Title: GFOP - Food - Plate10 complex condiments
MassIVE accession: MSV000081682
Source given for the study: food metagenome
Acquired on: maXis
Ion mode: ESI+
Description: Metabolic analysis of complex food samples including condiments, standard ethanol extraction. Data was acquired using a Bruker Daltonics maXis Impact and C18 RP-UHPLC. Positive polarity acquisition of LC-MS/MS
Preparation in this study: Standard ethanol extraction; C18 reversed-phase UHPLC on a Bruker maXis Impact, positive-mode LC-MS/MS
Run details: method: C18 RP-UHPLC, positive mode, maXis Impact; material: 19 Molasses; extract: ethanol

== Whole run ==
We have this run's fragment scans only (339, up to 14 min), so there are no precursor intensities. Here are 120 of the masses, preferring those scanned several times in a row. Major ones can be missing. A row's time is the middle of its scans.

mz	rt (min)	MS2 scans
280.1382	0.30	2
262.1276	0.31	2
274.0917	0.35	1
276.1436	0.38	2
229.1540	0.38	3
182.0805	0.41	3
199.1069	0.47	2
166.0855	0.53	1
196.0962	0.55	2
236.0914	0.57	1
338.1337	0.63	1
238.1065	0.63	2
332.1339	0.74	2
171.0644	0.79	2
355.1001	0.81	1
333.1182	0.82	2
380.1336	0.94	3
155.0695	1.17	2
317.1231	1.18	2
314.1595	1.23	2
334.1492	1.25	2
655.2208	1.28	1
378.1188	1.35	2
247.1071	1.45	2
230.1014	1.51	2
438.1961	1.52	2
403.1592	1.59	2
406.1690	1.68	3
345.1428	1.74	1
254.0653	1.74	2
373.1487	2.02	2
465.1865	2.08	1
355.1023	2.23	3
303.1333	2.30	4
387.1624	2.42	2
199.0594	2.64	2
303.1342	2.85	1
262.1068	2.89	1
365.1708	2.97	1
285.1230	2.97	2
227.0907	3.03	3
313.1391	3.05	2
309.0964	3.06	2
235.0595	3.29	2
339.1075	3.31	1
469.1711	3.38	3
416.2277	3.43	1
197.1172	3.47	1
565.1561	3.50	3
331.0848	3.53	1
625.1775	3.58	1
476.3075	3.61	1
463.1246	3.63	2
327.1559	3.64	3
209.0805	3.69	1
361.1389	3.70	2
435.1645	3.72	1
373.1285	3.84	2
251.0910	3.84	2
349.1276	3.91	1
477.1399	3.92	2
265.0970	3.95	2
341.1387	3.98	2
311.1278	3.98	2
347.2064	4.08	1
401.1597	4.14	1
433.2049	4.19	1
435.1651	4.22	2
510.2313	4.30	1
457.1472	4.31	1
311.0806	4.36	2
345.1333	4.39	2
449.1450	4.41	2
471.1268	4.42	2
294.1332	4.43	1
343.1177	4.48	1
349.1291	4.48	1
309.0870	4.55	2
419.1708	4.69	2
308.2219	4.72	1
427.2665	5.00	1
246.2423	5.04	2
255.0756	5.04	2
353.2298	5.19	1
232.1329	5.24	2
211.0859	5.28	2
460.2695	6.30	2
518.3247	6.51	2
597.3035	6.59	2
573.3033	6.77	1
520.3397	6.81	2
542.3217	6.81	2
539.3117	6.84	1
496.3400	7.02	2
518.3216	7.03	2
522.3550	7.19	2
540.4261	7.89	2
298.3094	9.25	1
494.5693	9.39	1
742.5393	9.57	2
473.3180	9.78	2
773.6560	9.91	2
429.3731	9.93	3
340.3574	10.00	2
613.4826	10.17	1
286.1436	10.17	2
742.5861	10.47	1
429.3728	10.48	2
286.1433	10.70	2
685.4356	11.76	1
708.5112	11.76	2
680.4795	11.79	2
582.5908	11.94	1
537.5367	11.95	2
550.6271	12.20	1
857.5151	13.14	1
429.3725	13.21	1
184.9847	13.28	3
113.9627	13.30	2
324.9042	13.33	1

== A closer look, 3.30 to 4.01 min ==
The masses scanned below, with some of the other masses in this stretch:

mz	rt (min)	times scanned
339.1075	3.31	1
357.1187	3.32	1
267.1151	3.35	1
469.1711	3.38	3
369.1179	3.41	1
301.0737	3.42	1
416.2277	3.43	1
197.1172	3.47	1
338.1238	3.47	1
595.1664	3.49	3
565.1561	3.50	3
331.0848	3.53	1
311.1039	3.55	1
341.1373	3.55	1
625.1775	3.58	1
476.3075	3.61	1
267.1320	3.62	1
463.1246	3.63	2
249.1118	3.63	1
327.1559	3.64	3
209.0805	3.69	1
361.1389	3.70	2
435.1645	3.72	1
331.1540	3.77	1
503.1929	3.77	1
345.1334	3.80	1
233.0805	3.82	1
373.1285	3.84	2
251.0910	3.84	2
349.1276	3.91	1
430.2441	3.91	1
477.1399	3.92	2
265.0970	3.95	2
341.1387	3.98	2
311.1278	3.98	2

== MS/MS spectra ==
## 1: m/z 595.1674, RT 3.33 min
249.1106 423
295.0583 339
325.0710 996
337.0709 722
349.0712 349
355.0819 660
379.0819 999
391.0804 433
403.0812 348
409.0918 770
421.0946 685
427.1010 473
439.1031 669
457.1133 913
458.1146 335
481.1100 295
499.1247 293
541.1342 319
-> [M+H]+ of Vicenin 2 (C27H30O15); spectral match. O=c1cc(-c2ccc(O)cc2)oc2c(C3OC(CO)C(O)C(O)C3O)c(O)c(C3OC(CO)C(O)C(O)C3O)c(O)c12 Ambiguous: 5,7-dihydroxy-3-(4-hydroxyphenyl)-6,8-bis[3,4,5-trihydroxy-6-(hydroxymethyl)oxan-2-yl]chromen-4-one (O=c1c(-c2ccc(O)cc2)coc2c(C3OC(CO)C(O)C(O)C3O)c(O)c(C3OC(CO)C(O)C(O)C3O)c(O)c12) fits too. Class: Flavonoids.
Annotated peaks: 295.0583 = C17H11O5+; 325.0710 = C18H13O6+; 337.0709 = C19H13O6+; 355.0819 = C19H15O7+; 379.0819 = C14H19O12+; 421.0946 = C16H21O13+; 427.1010 = C22H19O9+; 439.1031 = C16H23O14+; 481.1100 = C25H21O10+; 541.1342 = C27H25O12+ (loss of 3 H2O)

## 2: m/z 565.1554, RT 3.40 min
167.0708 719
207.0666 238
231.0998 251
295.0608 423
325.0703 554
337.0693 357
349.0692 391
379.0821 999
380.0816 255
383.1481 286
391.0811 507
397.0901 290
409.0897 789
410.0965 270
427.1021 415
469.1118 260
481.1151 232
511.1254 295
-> Isoschaftoside, O=c1cc(-c2ccc(O)cc2)oc2c(C3OC(CO)C(O)C(O)C3O)c(O)c(C3OCC(O)C(O)C3O)c(O)c12 or a close isomer (C26H28O14, [M+H]+). Class: Flavonoids.
Annotated peaks: 231.0998 = C14H15O3+; 325.0703 = C18H13O6+; 337.0693 = C19H13O6+; 379.0821 = C14H19O12+; 383.1481 = C22H23O6+; 397.0901 = C21H17O8+; 410.0965 = C22H18O8+•; 427.1021 = C22H19O9+; 469.1118 = C24H21O10+

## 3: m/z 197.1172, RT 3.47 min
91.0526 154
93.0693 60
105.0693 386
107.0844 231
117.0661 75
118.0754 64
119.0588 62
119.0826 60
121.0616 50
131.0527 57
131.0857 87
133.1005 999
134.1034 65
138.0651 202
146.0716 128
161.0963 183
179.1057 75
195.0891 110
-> Level 3: C11H16O3 | [M+H]+ | Loliolide or isomer | CC1(C)CC(O)CC2(C)OC(=O)C=C12. Compound class: Organoheterocyclic compounds > Benzofurans.
Annotated peaks: 91.0526 = C7H7+; 93.0693 = C7H9+; 105.0693 = C8H9+ (loss of C3H8O3); 107.0844 = C8H11+ (loss of C3H6O3); 131.0857 = C10H11+; 133.1005 = C10H13+ (loss of CH2O2 + H2O); 146.0716 = C10H10O+•; 161.0963 = C11H13O+ (loss of 2 H2O); 179.1057 = C11H15O2+ (loss of H2O)

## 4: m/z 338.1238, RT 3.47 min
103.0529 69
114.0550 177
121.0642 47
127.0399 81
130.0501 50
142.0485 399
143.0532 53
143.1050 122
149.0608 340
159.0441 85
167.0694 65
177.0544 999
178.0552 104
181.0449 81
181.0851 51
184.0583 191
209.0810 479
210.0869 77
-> Tentative composition C16H20NO7+.
Annotated peaks: 103.0529 = C8H7+; 114.0550 = C5H8NO2+; 121.0642 = C8H9O+; 130.0501 = C5H8NO3+; 142.0485 = C6H8NO3+; 143.1050 = C8H15O2+; 159.0441 = C10H7O2+; 167.0694 = C9H11O3+; 177.0544 = C10H9O3+; 181.0851 = C10H13O3+; 184.0583 = C8H10NO4+; 209.0810 = C11H13O4+

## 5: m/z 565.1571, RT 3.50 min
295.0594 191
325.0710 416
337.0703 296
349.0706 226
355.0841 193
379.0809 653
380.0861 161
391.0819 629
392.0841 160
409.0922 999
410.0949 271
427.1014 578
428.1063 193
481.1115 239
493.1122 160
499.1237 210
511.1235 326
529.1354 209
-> Putatively Isoschaftoside (C26H28O14, [M+H]+): O=c1cc(-c2ccc(O)cc2)oc2c(C3OC(CO)C(O)C(O)C3O)c(O)c(C3OCC(O)C(O)C3O)c(O)c12 Isomers are not excluded. Compound class: Phenylpropanoids and polyketides > Flavonoids.
Annotated peaks: 295.0594 = C17H11O5+; 325.0710 = C18H13O6+; 337.0703 = C19H13O6+; 355.0841 = C12H19O12+; 391.0819 = C15H19O12+; 409.0922 = C15H21O13+; 427.1014 = C22H19O9+; 481.1115 = C25H21O10+; 493.1122 = C26H21O10+; 499.1237 = C25H23O11+; 511.1235 = C26H23O11+ (loss of 3 H2O)

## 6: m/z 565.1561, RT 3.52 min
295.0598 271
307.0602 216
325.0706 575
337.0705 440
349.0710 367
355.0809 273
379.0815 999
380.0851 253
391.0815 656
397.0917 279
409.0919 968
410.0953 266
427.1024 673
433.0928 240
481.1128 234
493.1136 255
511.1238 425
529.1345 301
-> Ion formula C26H29O14+; adduct and structure open. Class: Flavonoids.
Annotated peaks: 295.0598 = C17H11O5+; 307.0602 = C18H11O5+; 325.0706 = C18H13O6+; 337.0705 = C19H13O6+; 355.0809 = C19H15O7+; 397.0917 = C21H17O8+; 433.0928 = C17H21O13+; 481.1128 = C25H21O10+; 493.1136 = C26H21O10+; 511.1238 = C26H23O11+ (loss of 3 H2O); 529.1345 = C26H25O12+ (loss of 2 H2O)

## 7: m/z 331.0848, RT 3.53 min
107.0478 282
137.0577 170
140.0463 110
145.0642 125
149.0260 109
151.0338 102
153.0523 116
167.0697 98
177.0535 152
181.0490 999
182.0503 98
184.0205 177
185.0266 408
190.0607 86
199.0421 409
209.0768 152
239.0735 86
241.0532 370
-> Neutral losses: C5H8O4 to 199.0421, C6H10O4 to 185.0266. Ranked ion formulas (unconfirmed): C15H15N4O3S+ 0.31. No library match.

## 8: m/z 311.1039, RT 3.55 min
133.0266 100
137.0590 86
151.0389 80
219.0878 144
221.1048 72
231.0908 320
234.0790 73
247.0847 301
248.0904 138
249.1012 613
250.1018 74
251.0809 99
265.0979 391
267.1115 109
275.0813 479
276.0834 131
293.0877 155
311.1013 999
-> Ion C17H15N2O4+, likely [M+H]+ of C17H14N2O4; structure open.
Annotated peaks: 133.0266 = C8H5O2+; 137.0590 = C8H9O2+; 151.0389 = C8H7O3+; 221.1048 = C15H13N2+ (loss of C2H2O4); 231.0908 = C16H11N2+ (loss of CH4O4); 234.0790 = C15H10N2O+•; 247.0847 = C16H11N2O+ (loss of CH2O2 + H2O); 249.1012 = C16H13N2O+ (loss of CH2O3); 251.0809 = C15H11N2O2+ (loss of C2H4O2); 267.1115 = C16H15N2O2+ (loss of CO2); 275.0813 = C17H11N2O2+ (loss of 2 H2O); 311.1013 = C17H15N2O4+ (precursor)

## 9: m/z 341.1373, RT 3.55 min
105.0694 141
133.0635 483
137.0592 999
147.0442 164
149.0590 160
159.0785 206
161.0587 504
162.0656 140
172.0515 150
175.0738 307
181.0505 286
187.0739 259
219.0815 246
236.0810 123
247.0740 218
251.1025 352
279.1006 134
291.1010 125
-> Ion formula C20H21O5+; adduct and structure open.
Annotated peaks: 105.0694 = C8H9+; 133.0635 = C9H9O+; 137.0592 = C8H9O2+; 147.0442 = C9H7O2+; 149.0590 = C9H9O2+; 159.0785 = C11H11O+; 161.0587 = C10H9O2+; 162.0656 = C10H10O2+•; 172.0515 = C11H8O2+•; 175.0738 = C11H11O2+; 187.0739 = C12H11O2+; 236.0810 = C16H12O2+•; 247.0740 = C17H11O2+; 279.1006 = C18H15O3+ (loss of C2H6O2); 291.1010 = C19H15O3+

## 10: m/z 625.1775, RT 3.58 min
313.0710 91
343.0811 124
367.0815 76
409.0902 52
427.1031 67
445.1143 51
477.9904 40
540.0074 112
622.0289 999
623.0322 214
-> Ion formula C28H33O16+; adduct and structure open. Much of the strong signal is not assigned to this ion.

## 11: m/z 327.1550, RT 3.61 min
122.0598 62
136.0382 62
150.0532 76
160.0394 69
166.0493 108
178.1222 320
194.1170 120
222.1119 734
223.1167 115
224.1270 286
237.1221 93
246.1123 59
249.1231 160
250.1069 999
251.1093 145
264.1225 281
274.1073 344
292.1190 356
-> Tentative composition C15H23N2O6+.
Annotated peaks: 122.0598 = C7H8NO+; 136.0382 = C7H6NO2+; 150.0532 = C8H8NO2+; 160.0394 = C9H6NO2+; 166.0493 = C8H8NO3+; 178.1222 = C11H16NO+; 194.1170 = C11H16NO2+; 222.1119 = C12H16NO3+; 224.1270 = C12H18NO3+; 237.1221 = C12H17N2O3+ (loss of C3H6O3); 246.1123 = C14H16NO3+; 249.1231 = C13H17N2O3+ (loss of C2H6O3); 250.1069 = C13H16NO4+ (loss of C2H7NO2); 264.1225 = C14H18NO4+ (loss of CH5NO2); 274.1073 = C15H16NO4+ (loss of 2 H2O + NH3)

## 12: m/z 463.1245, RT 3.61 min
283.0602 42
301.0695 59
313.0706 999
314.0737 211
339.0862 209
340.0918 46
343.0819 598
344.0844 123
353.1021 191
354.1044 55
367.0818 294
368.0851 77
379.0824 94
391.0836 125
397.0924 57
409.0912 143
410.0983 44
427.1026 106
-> Ion formula C22H23O11+; adduct and structure open. Class: Flavonoids.
Annotated peaks: 283.0602 = C16H11O5+; 301.0695 = C16H13O6+; 313.0706 = C17H13O6+; 339.0862 = C19H15O6+; 343.0819 = C18H15O7+; 353.1021 = C20H17O6+; 367.0818 = C20H15O7+; 397.0924 = C21H17O8+; 409.0912 = C22H17O8+ (loss of 3 H2O); 427.1026 = C22H19O9+ (loss of 2 H2O)

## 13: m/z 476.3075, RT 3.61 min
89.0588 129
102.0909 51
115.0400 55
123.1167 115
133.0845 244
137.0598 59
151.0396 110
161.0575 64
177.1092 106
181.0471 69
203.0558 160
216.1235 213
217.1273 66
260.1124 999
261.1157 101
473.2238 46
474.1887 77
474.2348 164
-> Ion formula C20H46NO11+; adduct and structure open. Class: Organooxygen compounds.
Annotated peaks: 89.0588 = C4H9O2+; 123.1167 = C9H15+; 133.0845 = C6H13O3+; 137.0598 = C8H9O2+; 161.0575 = C10H9O2+; 181.0471 = C9H9O4+; 216.1235 = C10H18NO4+; 260.1124 = C11H18NO6+

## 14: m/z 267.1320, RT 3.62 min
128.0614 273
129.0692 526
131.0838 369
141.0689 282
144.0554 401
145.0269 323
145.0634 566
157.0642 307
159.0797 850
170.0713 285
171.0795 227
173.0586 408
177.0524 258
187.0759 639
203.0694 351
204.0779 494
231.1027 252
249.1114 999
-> Small ions: 129.0692 C10H9+. No formula scored well. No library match.

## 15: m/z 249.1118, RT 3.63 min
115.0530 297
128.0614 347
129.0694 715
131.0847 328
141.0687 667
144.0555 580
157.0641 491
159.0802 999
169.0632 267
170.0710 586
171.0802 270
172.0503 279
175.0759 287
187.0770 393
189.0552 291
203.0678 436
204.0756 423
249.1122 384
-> Ion formula C14H17O4+; adduct and structure open.
Annotated peaks: 115.0530 = C9H7+; 128.0614 = C10H8+•; 129.0694 = C10H9+; 131.0847 = C10H11+; 141.0687 = C11H9+; 144.0555 = C10H8O+•; 157.0641 = C11H9O+ (loss of C3H8O3); 159.0802 = C11H11O+ (loss of C3H6O3); 169.0632 = C12H9O+; 170.0710 = C12H10O+•; 171.0802 = C12H11O+ (loss of C2H6O3); 172.0503 = C11H8O2+•; 203.0678 = C12H11O3+ (loss of C2H6O); 204.0756 = C12H12O3+•; 249.1122 = C14H17O4+ (precursor)

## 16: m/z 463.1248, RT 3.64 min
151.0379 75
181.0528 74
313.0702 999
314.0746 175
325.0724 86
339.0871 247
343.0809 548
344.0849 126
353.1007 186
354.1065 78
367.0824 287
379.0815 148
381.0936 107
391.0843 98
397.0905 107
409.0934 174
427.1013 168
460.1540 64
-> Ion formula C22H23O11+; adduct and structure open. Class: Flavonoids.
Annotated peaks: 151.0379 = C8H7O3+; 313.0702 = C17H13O6+; 325.0724 = C11H17O11+; 343.0809 = C18H15O7+; 353.1007 = C20H17O6+; 379.0815 = C21H15O7+; 381.0936 = C21H17O7+; 397.0905 = C21H17O8+; 427.1013 = C22H19O9+ (loss of 2 H2O)

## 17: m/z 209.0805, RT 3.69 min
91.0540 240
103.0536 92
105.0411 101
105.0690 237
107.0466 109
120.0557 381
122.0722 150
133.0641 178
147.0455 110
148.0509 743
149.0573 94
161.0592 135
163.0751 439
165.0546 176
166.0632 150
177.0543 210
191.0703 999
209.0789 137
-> Ion C11H13O4+, likely [M+H]+ of C11H12O4; structure open.
Annotated peaks: 91.0540 = C7H7+; 103.0536 = C8H7+; 105.0690 = C8H9+; 120.0557 = C8H8O+•; 122.0722 = C8H10O+•; 133.0641 = C9H9O+ (loss of C2H4O3); 148.0509 = C9H8O2+•; 161.0592 = C10H9O2+ (loss of CH4O2); 163.0751 = C10H11O2+ (loss of CH2O2); 165.0546 = C9H9O3+ (loss of C2H4O); 177.0543 = C10H9O3+ (loss of CH4O); 191.0703 = C11H11O3+ (loss of H2O); 209.0789 = C11H13O4+ (precursor)
Ranked candidates for C11H12O4 [M+H]+: COc1c(C)cc(C)c2c1C(=O)OC2O (in silico): 0.08; 7-hydroxy-5-methoxy-4,6-dimethylphthalide, COc1c(C)c(O)c2c(c1C)COC2=O: 0.06; 8-hydroxy-6-methoxy-7-methyl-3,4-dihydroisochromen-1-one, COc1cc2c(c(O)c1C)C(=O)OCC2: 0.05; other: 0.81

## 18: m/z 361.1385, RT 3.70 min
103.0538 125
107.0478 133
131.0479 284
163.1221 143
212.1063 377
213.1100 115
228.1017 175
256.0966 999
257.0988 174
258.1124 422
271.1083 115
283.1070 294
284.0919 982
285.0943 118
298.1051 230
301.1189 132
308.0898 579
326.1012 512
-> Ion C18H21N2O6+, likely [M+H]+ of C18H20N2O6; structure open. A better scan would help confirm this.
Annotated peaks: 103.0538 = C8H7+; 107.0478 = C7H7O+; 131.0479 = C9H7O+; 163.1221 = C10H15N2+; 212.1063 = C14H14NO+; 228.1017 = C14H14NO2+; 256.0966 = C15H14NO3+; 258.1124 = C15H16NO3+; 271.1083 = C15H15N2O3+ (loss of C3H6O3); 283.1070 = C16H15N2O3+ (loss of C2H6O3); 284.0919 = C16H14NO4+ (loss of C2H7NO2); 298.1051 = C17H16NO4+ (loss of CH5NO2); 301.1189 = C16H17N2O4+ (loss of C2H4O2); 308.0898 = C18H14NO4+ (loss of 2 H2O + NH3); 326.1012 = C18H16NO5+ (loss of H2O + NH3)

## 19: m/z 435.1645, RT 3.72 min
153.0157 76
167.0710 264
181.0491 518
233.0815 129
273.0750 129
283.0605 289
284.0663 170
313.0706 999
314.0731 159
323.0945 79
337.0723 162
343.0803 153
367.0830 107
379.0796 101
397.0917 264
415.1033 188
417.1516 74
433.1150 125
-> Ranked ion formulas (unconfirmed): C23H23N4O5+ 0.16. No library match.

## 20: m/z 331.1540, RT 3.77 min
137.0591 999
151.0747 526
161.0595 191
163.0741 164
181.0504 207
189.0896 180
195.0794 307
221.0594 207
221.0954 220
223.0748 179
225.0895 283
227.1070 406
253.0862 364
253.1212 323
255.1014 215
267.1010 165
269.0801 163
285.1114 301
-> Ion formula C19H23O5+; adduct and structure open.
Annotated peaks: 137.0591 = C8H9O2+; 151.0747 = C9H11O2+; 161.0595 = C10H9O2+; 163.0741 = C10H11O2+; 189.0896 = C12H13O2+; 195.0794 = C14H11O+; 221.0954 = C16H13O+; 225.0895 = C15H13O2+; 227.1070 = C15H15O2+; 253.0862 = C16H13O3+; 253.1212 = C17H17O2+ (loss of C2H6O3); 255.1014 = C16H15O3+ (loss of C3H8O2); 267.1010 = C17H15O3+; 269.0801 = C16H13O4+; 285.1114 = C17H17O4+ (loss of C2H6O)

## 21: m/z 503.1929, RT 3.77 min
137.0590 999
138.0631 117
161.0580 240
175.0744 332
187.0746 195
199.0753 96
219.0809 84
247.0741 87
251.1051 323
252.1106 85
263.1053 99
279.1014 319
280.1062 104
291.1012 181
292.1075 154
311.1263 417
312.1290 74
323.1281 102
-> Neutral formula C26H32O11 ([M+H-H2O]+); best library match Dehydrodiconiferyl alcohol 4-O-beta-D-glucopyranoside, SMILES COc1cc(C2Oc3c(OC)cc(C=CCO)cc3C2CO)ccc1OC1OC(CO)C(O)C(O)C1O. No standard was run, so an isomer is possible. Belongs to 2-arylbenzofuran flavonoids.
Annotated peaks: 137.0590 = C8H9O2+; 161.0580 = C10H9O2+; 175.0744 = C11H11O2+; 187.0746 = C12H11O2+; 199.0753 = C13H11O2+; 219.0809 = C16H11O+; 247.0741 = C17H11O2+; 251.1051 = C17H15O2+; 263.1053 = C18H15O2+; 279.1014 = C18H15O3+; 291.1012 = C19H15O3+; 292.1075 = C19H16O3+•; 311.1263 = C19H19O4+; 323.1281 = C20H19O4+

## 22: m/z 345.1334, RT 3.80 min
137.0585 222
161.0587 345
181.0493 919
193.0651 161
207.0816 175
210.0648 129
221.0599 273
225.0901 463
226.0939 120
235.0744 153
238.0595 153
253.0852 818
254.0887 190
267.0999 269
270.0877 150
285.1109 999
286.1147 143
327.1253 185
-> Ion formula C19H21O6+; adduct and structure open.
Annotated peaks: 137.0585 = C8H9O2+; 161.0587 = C10H9O2+; 181.0493 = C9H9O4+; 193.0651 = C14H9O+; 210.0648 = C14H10O2+•; 225.0901 = C15H13O2+; 235.0744 = C16H11O2+; 238.0595 = C15H10O3+•; 253.0852 = C16H13O3+ (loss of C3H8O3); 267.0999 = C17H15O3+ (loss of C2H6O3); 270.0877 = C16H14O4+•; 285.1109 = C17H17O4+ (loss of C2H4O2)

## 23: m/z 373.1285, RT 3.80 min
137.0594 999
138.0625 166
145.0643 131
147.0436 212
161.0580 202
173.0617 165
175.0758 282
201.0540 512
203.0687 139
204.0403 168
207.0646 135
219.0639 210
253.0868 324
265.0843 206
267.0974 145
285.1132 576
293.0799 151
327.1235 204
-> Ion formula C20H21O7+; adduct and structure open.
Annotated peaks: 137.0594 = C8H9O2+; 145.0643 = C10H9O+; 147.0436 = C9H7O2+; 161.0580 = C10H9O2+; 201.0540 = C12H9O3+; 203.0687 = C12H11O3+; 204.0403 = C11H8O4+•; 207.0646 = C11H11O4+; 219.0639 = C12H11O4+; 265.0843 = C17H13O3+; 293.0799 = C18H13O4+
Ranked candidates for C20H20O7 [M+H]+: COc1cc(C2OC(=O)C3C(c4ccc(O)c(OC)c4)OCC23)ccc1O: 0.06; COc1cc(O)cc(C2OC(=O)C3C(c4cc(O)cc(OC)c4)OCC23)c1: 0.04; other: 0.90

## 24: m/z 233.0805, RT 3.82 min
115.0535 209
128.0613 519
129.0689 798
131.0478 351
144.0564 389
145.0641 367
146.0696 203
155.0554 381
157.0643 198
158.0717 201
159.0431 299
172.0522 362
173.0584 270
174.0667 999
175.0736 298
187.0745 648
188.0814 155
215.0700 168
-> Ion C13H13O4+, likely [M+H]+ of C13H12O4; structure open.
Annotated peaks: 115.0535 = C9H7+; 128.0613 = C10H8+•; 129.0689 = C10H9+; 131.0478 = C9H7O+; 144.0564 = C10H8O+•; 145.0641 = C10H9O+ (loss of C3H4O3); 157.0643 = C11H9O+ (loss of C2H4O3); 158.0717 = C11H10O+•; 159.0431 = C10H7O2+ (loss of C3H6O2); 172.0522 = C11H8O2+•; 173.0584 = C11H9O2+ (loss of C2H4O2); 174.0667 = C11H10O2+•; 175.0736 = C11H11O2+ (loss of C2H2O2); 187.0745 = C12H11O2+ (loss of CH2O2); 188.0814 = C12H12O2+•; 215.0700 = C13H11O3+ (loss of H2O)

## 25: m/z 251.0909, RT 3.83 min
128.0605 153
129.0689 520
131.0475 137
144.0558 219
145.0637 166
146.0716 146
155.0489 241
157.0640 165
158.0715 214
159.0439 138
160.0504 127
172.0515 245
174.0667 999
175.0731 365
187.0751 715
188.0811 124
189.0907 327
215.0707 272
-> Ion C13H15O5+, likely [M+H]+ of C13H14O5; structure open.
Annotated peaks: 128.0605 = C10H8+•; 129.0689 = C10H9+; 131.0475 = C9H7O+; 144.0558 = C10H8O+•; 145.0637 = C10H9O+; 146.0716 = C10H10O+•; 155.0489 = C11H7O+; 157.0640 = C11H9O+ (loss of C2H6O4); 158.0715 = C11H10O+•; 159.0439 = C10H7O2+ (loss of C3H8O3); 160.0504 = C10H8O2+•; 172.0515 = C11H8O2+•; 174.0667 = C11H10O2+•; 175.0731 = C11H11O2+ (loss of C2H4O3); 187.0751 = C12H11O2+ (loss of CH2O2 + H2O); 189.0907 = C12H13O2+ (loss of CH2O3); 215.0707 = C13H11O3+ (loss of 2 H2O)

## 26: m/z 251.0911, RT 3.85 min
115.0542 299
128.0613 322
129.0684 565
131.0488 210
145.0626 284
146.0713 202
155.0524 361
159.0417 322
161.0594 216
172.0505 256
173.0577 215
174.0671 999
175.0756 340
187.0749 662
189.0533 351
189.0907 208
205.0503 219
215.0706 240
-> Ion C13H15O5+, likely [M+H]+ of C13H14O5; structure open.
Annotated peaks: 115.0542 = C9H7+; 128.0613 = C10H8+•; 129.0684 = C10H9+; 131.0488 = C9H7O+; 146.0713 = C10H10O+•; 161.0594 = C10H9O2+ (loss of C3H6O3); 172.0505 = C11H8O2+•; 173.0577 = C11H9O2+ (loss of C2H6O3); 174.0671 = C11H10O2+•; 175.0756 = C11H11O2+ (loss of C2H4O3); 187.0749 = C12H11O2+ (loss of CH2O2 + H2O); 189.0533 = C11H9O3+ (loss of C2H6O2); 189.0907 = C12H13O2+ (loss of CH2O3); 215.0706 = C13H11O3+ (loss of 2 H2O)

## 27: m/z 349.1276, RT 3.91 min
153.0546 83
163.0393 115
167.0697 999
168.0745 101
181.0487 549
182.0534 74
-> Ion C18H21O7+, likely [M+H]+ of C18H20O7; structure open.
Annotated peaks: 153.0546 = C8H9O3+; 163.0393 = C9H7O3+; 167.0697 = C9H11O3+; 181.0487 = C9H9O4+
Ranked candidates for C18H20O7 [M+H]+: 1,2-bis(4-hydroxy-3,5-dimethoxyphenyl)ethanone, COc1cc(CC(=O)c2cc(OC)c(O)c(OC)c2)cc(OC)c1O: 0.18; COc1cc(OC)c2c(c1)OC(c1cc(O)c(O)c(OC)c1)C(O)C2: 0.06; Machaerol C, COc1ccc(C2COc3c(cc(O)c(OC)c3O)C2)c(O)c1OC: 0.04; other: 0.72

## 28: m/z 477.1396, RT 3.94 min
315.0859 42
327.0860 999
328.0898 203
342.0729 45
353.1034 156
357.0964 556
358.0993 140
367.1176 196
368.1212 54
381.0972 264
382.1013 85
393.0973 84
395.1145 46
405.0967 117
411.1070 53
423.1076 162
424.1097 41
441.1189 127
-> Likely COc1cc(-c2cc(=O)c3c(O)c(C4OC(CO)C(O)C(O)C4O)c(OC)cc3o2)ccc1O or a close isomer (C23H24O11, [M+H]+).
Annotated peaks: 315.0859 = C17H15O6+; 327.0860 = C18H15O6+; 357.0964 = C19H17O7+; 367.1176 = C21H19O6+; 381.0972 = C21H17O7+; 393.0973 = C22H17O7+; 405.0967 = C23H17O7+; 411.1070 = C22H19O8+; 423.1076 = C23H19O8+ (loss of 3 H2O); 441.1189 = C23H21O9+ (loss of 2 H2O)

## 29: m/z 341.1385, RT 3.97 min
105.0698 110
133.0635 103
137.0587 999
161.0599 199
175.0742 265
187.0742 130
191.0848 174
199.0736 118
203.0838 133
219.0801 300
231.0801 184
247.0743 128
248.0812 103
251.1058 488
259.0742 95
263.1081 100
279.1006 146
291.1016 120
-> Ion formula C20H21O5+; adduct and structure open.
Annotated peaks: 105.0698 = C8H9+; 133.0635 = C9H9O+; 137.0587 = C8H9O2+; 161.0599 = C10H9O2+; 175.0742 = C11H11O2+; 187.0742 = C12H11O2+; 191.0848 = C15H11+; 199.0736 = C13H11O2+; 203.0838 = C16H11+; 219.0801 = C16H11O+; 231.0801 = C17H11O+; 247.0743 = C17H11O2+; 248.0812 = C17H12O2+•; 251.1058 = C17H15O2+ (loss of C3H6O3); 259.0742 = C18H11O2+; 279.1006 = C18H15O3+ (loss of C2H6O2); 291.1016 = C19H15O3+

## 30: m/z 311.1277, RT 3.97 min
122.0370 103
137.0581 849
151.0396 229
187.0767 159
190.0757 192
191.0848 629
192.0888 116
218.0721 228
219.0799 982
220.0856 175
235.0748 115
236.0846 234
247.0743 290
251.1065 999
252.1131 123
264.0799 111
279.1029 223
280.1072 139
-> Ion formula C19H19O4+; adduct and structure open.
Annotated peaks: 137.0581 = C8H9O2+; 190.0757 = C15H10+•; 191.0848 = C15H11+; 218.0721 = C16H10O+•; 219.0799 = C16H11O+ (loss of C3H8O3); 235.0748 = C16H11O2+ (loss of C3H8O2); 247.0743 = C17H11O2+; 251.1065 = C17H15O2+ (loss of C2H4O2); 252.1131 = C17H16O2+•; 280.1072 = C18H16O3+•

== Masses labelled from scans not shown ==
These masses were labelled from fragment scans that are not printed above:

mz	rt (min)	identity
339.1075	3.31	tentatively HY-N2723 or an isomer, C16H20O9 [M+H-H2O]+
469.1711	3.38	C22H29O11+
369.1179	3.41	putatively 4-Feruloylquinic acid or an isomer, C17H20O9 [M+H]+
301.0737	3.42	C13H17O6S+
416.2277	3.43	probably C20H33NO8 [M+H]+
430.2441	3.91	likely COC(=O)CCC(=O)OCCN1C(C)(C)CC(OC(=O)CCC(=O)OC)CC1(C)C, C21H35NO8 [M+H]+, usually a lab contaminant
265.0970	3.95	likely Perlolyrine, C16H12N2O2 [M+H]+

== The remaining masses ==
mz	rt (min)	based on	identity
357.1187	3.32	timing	probably [M+H]+ of the molecule that gives 339.1075 (tentatively HY-N2723 or an isomer)
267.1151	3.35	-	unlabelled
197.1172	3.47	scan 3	tentatively Loliolide or an isomer, C11H16O3 [M+H]+
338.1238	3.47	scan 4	tentatively C16H20NO7+
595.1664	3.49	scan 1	putatively Vicenin 2 or an isomer, C27H30O15 [M+H]+
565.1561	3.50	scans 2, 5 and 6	Isoschaftoside or an isomer, C26H28O14 [M+H]+
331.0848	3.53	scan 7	unlabelled
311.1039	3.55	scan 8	probably C17H14N2O4 [M+H]+
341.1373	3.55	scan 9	C20H21O5+
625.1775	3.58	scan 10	probably C28H33O16+ (the spectrum may be mixed)
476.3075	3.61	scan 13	C20H46NO11+
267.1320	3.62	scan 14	unlabelled
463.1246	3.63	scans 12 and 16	C22H23O11+
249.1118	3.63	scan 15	C14H17O4+
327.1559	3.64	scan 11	tentatively C15H23N2O6+
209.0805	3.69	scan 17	probably C11H12O4 [M+H]+
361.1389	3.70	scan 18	probably C18H20N2O6 [M+H]+
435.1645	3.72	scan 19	unlabelled
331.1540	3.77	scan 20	C19H23O5+
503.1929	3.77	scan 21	putatively Dehydrodiconiferyl alcohol 4-O-beta-D-glucopyranoside or an isomer, C26H32O11 [M+H-H2O]+
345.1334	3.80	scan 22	C19H21O6+
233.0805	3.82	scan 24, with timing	probably [M+H-H2O]+ of the molecule that gives 251.0910 (C13H14O5)
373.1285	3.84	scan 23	C20H21O7+
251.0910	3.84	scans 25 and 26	probably C13H14O5 [M+H]+
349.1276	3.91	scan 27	probably C18H20O7 [M+H]+
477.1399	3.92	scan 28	likely COc1cc(-c2cc(=O)c3c(O)c(C4OC(CO)C(O)C(O)C4O)c(OC)cc3o2)ccc1O or an isomer, C23H24O11 [M+H]+
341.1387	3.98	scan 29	C20H21O5+
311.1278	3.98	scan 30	C19H19O4+

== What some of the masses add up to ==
- At 3.31 min, 2 masses probably come from one molecule, tentatively HY-N2723 or an isomer (C16H20O9): 339.1075 [M+H-H2O]+ and 357.1187 [M+H]+.
- At 3.84 min, 2 masses probably come from one molecule, C13H14O5: 251.0910 [M+H]+ and 233.0805 [M+H-H2O]+.